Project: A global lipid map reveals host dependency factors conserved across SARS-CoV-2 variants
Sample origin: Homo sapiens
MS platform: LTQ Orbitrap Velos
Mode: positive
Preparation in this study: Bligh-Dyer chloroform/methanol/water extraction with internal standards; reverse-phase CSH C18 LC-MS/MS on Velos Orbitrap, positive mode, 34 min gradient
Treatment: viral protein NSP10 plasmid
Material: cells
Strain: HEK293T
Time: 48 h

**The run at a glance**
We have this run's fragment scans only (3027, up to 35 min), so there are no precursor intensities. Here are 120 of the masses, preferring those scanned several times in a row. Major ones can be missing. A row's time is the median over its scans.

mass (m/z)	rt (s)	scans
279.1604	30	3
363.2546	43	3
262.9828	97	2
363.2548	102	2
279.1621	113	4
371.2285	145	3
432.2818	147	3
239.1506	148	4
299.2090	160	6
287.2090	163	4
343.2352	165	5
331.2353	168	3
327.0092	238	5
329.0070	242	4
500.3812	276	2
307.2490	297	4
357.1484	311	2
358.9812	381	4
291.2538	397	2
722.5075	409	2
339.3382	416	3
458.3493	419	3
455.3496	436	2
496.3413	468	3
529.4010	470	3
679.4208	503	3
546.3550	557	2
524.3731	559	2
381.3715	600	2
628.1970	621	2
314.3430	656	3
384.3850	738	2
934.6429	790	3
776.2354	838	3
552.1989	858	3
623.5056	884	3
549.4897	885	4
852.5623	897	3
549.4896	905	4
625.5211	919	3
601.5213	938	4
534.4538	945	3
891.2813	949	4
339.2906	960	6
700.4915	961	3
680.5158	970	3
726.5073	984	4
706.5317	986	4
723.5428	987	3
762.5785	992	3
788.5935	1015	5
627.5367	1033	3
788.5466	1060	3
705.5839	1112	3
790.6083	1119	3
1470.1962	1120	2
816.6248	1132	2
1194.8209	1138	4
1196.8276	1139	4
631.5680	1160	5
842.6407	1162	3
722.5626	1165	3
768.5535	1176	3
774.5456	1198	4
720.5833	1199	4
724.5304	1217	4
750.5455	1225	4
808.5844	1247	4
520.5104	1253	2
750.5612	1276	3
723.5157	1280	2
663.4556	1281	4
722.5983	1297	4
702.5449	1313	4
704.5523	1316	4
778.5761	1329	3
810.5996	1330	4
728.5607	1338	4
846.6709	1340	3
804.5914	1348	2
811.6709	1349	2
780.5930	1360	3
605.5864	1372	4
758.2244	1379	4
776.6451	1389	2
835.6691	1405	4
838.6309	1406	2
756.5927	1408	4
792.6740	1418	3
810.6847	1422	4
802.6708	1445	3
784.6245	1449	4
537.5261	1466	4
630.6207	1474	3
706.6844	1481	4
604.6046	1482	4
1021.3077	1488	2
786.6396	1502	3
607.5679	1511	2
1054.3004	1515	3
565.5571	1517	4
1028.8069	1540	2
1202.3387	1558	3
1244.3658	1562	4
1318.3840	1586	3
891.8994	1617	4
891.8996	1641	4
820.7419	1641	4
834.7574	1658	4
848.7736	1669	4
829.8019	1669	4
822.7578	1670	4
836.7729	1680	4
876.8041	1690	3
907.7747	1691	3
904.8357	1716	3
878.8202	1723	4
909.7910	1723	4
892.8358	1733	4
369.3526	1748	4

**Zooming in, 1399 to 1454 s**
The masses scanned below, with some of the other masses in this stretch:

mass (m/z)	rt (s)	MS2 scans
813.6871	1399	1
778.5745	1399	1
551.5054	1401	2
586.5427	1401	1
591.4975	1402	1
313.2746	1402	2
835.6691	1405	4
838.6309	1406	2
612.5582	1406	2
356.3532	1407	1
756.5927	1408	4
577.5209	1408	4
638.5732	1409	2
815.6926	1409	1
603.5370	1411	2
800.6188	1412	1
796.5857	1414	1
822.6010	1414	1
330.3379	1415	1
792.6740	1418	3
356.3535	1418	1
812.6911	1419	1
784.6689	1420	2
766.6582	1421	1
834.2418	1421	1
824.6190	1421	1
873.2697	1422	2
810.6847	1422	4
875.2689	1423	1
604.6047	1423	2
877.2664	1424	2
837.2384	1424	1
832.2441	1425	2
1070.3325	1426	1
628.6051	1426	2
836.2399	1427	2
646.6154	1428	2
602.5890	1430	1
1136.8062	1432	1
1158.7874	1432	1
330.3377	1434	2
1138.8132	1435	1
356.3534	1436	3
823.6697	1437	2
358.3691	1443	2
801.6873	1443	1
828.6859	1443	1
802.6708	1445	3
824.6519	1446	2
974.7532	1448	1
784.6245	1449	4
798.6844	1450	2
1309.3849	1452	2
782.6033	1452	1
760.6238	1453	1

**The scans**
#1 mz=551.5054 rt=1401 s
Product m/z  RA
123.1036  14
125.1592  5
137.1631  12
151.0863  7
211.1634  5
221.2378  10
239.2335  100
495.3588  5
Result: Composition C35H67O4+; not identified further. A better scan would help confirm this. Much of the strong signal is not assigned to this ion.

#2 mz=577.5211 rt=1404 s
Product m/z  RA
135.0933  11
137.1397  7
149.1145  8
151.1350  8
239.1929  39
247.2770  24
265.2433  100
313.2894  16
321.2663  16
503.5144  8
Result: Composition C37H69O4+; not identified further. A better scan would help confirm this. Much of the strong signal is not assigned to this ion.

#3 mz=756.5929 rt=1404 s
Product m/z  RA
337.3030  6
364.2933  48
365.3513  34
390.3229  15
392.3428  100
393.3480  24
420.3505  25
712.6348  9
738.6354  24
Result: Ion formula probably C43H83NO7P+. A better scan would help confirm this.

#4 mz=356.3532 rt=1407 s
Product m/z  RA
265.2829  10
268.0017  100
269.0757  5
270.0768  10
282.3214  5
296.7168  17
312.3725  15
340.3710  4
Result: Composition C22H46NO2+; not identified further. Much of the strong signal is not assigned to this ion.

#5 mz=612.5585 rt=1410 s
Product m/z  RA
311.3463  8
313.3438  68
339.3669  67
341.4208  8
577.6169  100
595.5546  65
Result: Composition C37H74NO5+; not identified further. A better scan would help confirm this. Much of the strong signal is not assigned to this ion.

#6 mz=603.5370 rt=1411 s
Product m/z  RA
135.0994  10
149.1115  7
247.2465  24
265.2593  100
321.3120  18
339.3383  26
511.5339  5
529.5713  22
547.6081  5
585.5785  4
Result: Composition C39H71O4+; not identified further. A better scan would help confirm this. Much of the strong signal is not assigned to this ion.

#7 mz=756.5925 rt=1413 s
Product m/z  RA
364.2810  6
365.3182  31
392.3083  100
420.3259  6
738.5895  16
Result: Ion formula probably C43H83NO7P+.
Peak formulas, by exact mass: 420.3259: C22H47NO4P+; 365.3182: C20H46O3P+

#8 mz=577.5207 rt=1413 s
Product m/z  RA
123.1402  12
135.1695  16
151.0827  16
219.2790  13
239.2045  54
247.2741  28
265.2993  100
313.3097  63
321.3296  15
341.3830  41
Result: Ion formula probably C37H69O4+. A better scan would help confirm this. Much of the strong signal is not assigned to this ion.

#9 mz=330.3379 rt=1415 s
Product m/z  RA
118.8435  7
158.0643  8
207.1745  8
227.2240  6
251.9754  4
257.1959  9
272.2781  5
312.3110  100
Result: Ion formula probably C20H44NO2+. Much of the strong signal is not assigned to this ion.

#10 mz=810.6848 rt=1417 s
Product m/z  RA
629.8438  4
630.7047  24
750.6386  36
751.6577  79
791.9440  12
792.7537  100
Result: Ion formula probably C48H92NO8+. A better scan would help confirm this. Much of the strong signal is not assigned to this ion.

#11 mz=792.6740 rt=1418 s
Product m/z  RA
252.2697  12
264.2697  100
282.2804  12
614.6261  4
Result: Probably HexCer 42:2;O2, C48H91NO8, as [M+H-H2O]+.
Peak formulas, by exact mass: 614.6261: C42H80NO+; 282.2804: C18H36NO+; 264.2697: C18H34N+; 252.2697: C17H34N+

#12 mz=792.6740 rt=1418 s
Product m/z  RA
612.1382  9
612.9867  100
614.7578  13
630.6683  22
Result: Composition C48H90NO7+; not identified further. A better scan would help confirm this. Much of the strong signal is not assigned to this ion.

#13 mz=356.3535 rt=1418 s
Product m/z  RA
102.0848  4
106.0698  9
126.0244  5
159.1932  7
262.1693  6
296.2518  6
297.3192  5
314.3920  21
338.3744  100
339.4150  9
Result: Composition C22H46NO2+; not identified further. Much of the strong signal is not assigned to this ion.

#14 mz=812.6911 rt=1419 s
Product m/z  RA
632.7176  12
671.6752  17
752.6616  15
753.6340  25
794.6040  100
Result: Ion formula probably C48H92NO8+. The selected precursor is its M+2 isotope peak.

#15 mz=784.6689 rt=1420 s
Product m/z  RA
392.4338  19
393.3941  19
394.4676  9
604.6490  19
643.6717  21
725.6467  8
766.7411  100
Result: Ion formula probably C46H90NO8+. Much of the strong signal is not assigned to this ion.

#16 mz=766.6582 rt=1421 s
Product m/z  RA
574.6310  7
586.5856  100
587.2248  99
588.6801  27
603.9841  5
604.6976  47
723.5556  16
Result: Composition C46H88NO7+; not identified further. A better scan would help confirm this. Much of the strong signal is not assigned to this ion.

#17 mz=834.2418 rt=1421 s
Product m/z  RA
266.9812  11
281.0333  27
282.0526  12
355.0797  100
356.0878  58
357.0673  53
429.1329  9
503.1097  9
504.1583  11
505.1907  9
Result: Reads as siloxane background ion. A better scan would help confirm this.

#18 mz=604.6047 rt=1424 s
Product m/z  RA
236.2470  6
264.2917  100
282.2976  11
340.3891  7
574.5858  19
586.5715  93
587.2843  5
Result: Ion formula probably C40H78NO2+. A better scan would help confirm this.

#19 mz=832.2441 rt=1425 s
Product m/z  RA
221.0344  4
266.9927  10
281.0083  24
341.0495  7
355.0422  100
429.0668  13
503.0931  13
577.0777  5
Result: Reads as siloxane background ion. A better scan would help confirm this.

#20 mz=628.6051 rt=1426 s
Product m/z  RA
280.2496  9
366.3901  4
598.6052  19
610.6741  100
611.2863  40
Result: Reads as inorganic or metal-containing ion.

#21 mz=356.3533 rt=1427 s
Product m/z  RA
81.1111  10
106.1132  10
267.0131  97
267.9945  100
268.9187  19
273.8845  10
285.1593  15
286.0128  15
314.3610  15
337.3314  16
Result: Composition C22H46NO2+; not identified further. Much of the strong signal is not assigned to this ion.

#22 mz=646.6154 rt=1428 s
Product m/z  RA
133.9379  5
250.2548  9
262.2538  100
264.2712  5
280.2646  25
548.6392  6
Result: Ion C42H80NO3+, likely [M+H]+ of C42H79NO3; structure open. A better scan would help confirm this.
Peak formulas, by exact mass: 280.2646: C18H34NO+; 262.2538: C18H32N+; 250.2548: C17H32N+

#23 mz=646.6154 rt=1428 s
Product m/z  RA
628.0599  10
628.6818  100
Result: Composition C42H80NO3+; not identified further. A better scan would help confirm this. Much of the strong signal is not assigned to this ion.

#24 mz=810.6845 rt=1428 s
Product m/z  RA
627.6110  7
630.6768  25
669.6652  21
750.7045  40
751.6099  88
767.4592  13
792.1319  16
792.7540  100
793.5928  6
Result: Ion formula probably C48H92NO8+. A better scan would help confirm this. Much of the strong signal is not assigned to this ion.

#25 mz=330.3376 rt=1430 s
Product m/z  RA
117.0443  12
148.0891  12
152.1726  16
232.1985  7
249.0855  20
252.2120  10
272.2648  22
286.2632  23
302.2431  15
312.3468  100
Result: Composition C20H44NO2+; not identified further. Much of the strong signal is not assigned to this ion.

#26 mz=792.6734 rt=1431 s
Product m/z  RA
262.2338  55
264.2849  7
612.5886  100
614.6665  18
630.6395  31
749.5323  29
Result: Ion formula probably C48H90NO7+. A better scan would help confirm this.

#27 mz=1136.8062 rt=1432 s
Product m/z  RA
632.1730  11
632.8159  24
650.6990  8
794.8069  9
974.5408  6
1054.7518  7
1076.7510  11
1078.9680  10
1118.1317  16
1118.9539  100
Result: Ion formula probably C60H114NO18+. A better scan would help confirm this. Much of the strong signal is not assigned to this ion.

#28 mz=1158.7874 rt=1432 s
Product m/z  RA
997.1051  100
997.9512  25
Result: Ion formula probably C60H113NNaO18+. Another ion of the same compound would help confirm this.

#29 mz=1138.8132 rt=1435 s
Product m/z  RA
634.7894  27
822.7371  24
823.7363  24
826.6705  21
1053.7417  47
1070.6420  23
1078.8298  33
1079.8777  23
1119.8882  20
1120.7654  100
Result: Ion formula probably C60H114NO18+. The selected precursor is its M+2 isotope peak.

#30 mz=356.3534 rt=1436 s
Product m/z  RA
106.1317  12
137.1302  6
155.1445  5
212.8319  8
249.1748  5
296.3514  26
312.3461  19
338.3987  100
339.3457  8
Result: Composition C22H46NO2+; not identified further. Much of the strong signal is not assigned to this ion.

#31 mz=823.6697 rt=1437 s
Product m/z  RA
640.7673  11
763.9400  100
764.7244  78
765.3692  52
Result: Composition C46H93N2NaO6P+; not identified further. A better scan would help confirm this. Much of the strong signal is not assigned to this ion.

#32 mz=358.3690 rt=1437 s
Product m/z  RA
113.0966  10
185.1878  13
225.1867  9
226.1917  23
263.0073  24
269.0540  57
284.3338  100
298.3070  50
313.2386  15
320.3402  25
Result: Ion formula probably C22H48NO2+.

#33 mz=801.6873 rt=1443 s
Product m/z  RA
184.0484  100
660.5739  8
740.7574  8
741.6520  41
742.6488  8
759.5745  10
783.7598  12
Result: Ion formula probably C46H94N2O6P+. A better scan would help confirm this.

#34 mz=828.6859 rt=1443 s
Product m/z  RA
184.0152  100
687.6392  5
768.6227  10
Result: Ion formula probably C48H95NO7P+. A better scan would help confirm this.

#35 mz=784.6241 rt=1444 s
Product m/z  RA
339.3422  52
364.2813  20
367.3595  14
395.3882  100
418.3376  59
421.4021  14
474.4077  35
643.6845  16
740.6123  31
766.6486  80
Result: Probably PE O-40:3, C45H86NO7P, as [M+H]+. A better scan would help confirm this.
Peak formulas, by exact mass: 474.4077: C27H57NO3P+; 395.3882: C26H51O2+; 367.3595: C24H47O2+

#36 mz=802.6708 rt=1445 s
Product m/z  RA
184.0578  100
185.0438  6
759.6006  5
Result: Ion formula probably C46H93NO7P+. A better scan would help confirm this.

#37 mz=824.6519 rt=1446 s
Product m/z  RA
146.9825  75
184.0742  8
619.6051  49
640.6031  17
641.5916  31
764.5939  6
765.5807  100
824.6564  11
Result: Ion formula probably C46H92NNaO7P+. Class: Glycerophospholipids.
Peak formulas, by exact mass: 824.6564: C46H92NNaO7P+ precursor; 765.5807: C43H83NaO7P+ (loss of C3H9N); 764.5939: C43H84NNaO6P+ (loss of C3H8O); 641.5916: C43H77O3+; 619.6051: C41H79O3+; 146.9825: C2H5NaO4P+

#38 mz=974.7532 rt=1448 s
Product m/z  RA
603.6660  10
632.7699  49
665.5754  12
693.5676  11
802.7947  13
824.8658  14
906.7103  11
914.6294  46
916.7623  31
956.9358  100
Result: Ion formula probably C54H104NO13+. A better scan would help confirm this.

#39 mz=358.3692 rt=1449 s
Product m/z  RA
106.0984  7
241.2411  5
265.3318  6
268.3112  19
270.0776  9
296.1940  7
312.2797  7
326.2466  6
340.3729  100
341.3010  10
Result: Ion formula probably C22H48NO2+.

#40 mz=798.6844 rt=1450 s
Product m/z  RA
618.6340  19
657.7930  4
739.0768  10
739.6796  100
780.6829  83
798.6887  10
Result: Ion formula probably C47H92NO8+.

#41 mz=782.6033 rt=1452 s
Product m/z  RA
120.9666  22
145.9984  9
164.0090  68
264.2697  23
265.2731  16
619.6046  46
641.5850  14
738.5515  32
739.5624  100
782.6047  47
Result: A weak lead: PE O-38:1, C43H86NO7P, [M+Na]+.
Peak formulas, by exact mass: 782.6047: C43H86NNaO7P+ precursor; 739.5624: C41H81NaO7P+ (loss of C2H5N); 641.5850: C41H78NaO3+; 264.2697: C18H34N+; 164.0090: C2H8NNaO4P+; 145.9984: C2H6NNaO3P+

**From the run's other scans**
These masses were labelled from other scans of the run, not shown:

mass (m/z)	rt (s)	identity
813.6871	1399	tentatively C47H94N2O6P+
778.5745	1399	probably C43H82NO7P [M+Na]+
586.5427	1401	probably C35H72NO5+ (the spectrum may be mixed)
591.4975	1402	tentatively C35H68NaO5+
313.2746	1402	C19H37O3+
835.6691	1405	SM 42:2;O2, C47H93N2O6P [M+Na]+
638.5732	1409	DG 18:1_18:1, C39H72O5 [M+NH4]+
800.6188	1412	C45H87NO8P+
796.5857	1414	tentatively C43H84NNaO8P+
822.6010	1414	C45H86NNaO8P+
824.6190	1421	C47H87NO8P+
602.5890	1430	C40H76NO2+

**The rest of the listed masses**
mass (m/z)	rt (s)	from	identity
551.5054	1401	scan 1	probably C35H67O4+ (the spectrum may be mixed)
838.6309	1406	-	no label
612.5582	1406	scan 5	probably C37H74NO5+ (the spectrum may be mixed)
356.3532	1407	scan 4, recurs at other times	probably C22H46NO2+ (the spectrum may be mixed) (perhaps background, or a peak's tail)
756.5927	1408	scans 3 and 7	tentatively C43H83NO7P+
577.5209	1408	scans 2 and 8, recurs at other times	probably C37H69O4+ (the spectrum may be mixed) (perhaps background, or a peak's tail)
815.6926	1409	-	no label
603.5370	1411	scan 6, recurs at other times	probably C39H71O4+ (the spectrum may be mixed) (perhaps background, or a peak's tail)
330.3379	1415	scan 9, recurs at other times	tentatively C20H44NO2+ (the spectrum may be mixed) (perhaps background, or a peak's tail)
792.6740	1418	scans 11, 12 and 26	likely HexCer 42:2;O2, C48H91NO8 [M+H-H2O]+
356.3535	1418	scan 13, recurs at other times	probably C22H46NO2+ (the spectrum may be mixed) (perhaps background, or a peak's tail)
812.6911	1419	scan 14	perhaps an isotope peak of C48H92NO8+
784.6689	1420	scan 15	tentatively C46H90NO8+ (the spectrum may be mixed)
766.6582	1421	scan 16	probably C46H88NO7+ (the spectrum may be mixed)
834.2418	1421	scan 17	probably a siloxane background ion
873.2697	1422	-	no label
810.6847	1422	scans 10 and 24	tentatively C48H92NO8+ (the spectrum may be mixed)
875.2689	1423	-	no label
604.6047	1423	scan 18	tentatively C40H78NO2+
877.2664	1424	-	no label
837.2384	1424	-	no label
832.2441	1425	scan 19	probably a siloxane background ion
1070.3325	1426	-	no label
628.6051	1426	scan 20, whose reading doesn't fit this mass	no label
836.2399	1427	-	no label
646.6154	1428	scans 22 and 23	probably C42H79NO3 [M+H]+
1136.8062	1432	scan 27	tentatively C60H114NO18+ (the spectrum may be mixed)
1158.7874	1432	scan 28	tentatively C60H113NNaO18+
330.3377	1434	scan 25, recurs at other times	probably C20H44NO2+ (the spectrum may be mixed) (perhaps background, or a peak's tail)
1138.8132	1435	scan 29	perhaps an isotope peak of C60H114NO18+
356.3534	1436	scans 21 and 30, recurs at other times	probably C22H46NO2+ (the spectrum may be mixed) (perhaps background, or a peak's tail)
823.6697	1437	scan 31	probably C46H93N2NaO6P+ (the spectrum may be mixed)
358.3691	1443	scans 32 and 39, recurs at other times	tentatively C22H48NO2+ (perhaps background, or a peak's tail)
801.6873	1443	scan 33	tentatively C46H94N2O6P+
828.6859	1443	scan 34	tentatively C48H95NO7P+
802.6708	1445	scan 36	tentatively C46H93NO7P+
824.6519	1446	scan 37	tentatively C46H92NNaO7P+
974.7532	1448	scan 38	tentatively C54H104NO13+
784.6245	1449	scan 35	likely PE O-40:3, C45H86NO7P [M+H]+
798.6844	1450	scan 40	tentatively C47H92NO8+
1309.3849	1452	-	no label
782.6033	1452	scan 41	tentatively PE O-38:1, C43H86NO7P [M+Na]+
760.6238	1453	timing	probably [M+H]+ of the molecule that gives 782.6033 (tentatively PE O-38:1)

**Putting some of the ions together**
- At 1452 s, 2 masses probably come from one molecule, tentatively PE O-38:1 (C43H86NO7P): 782.6033 [M+Na]+ and 760.6238 [M+H]+.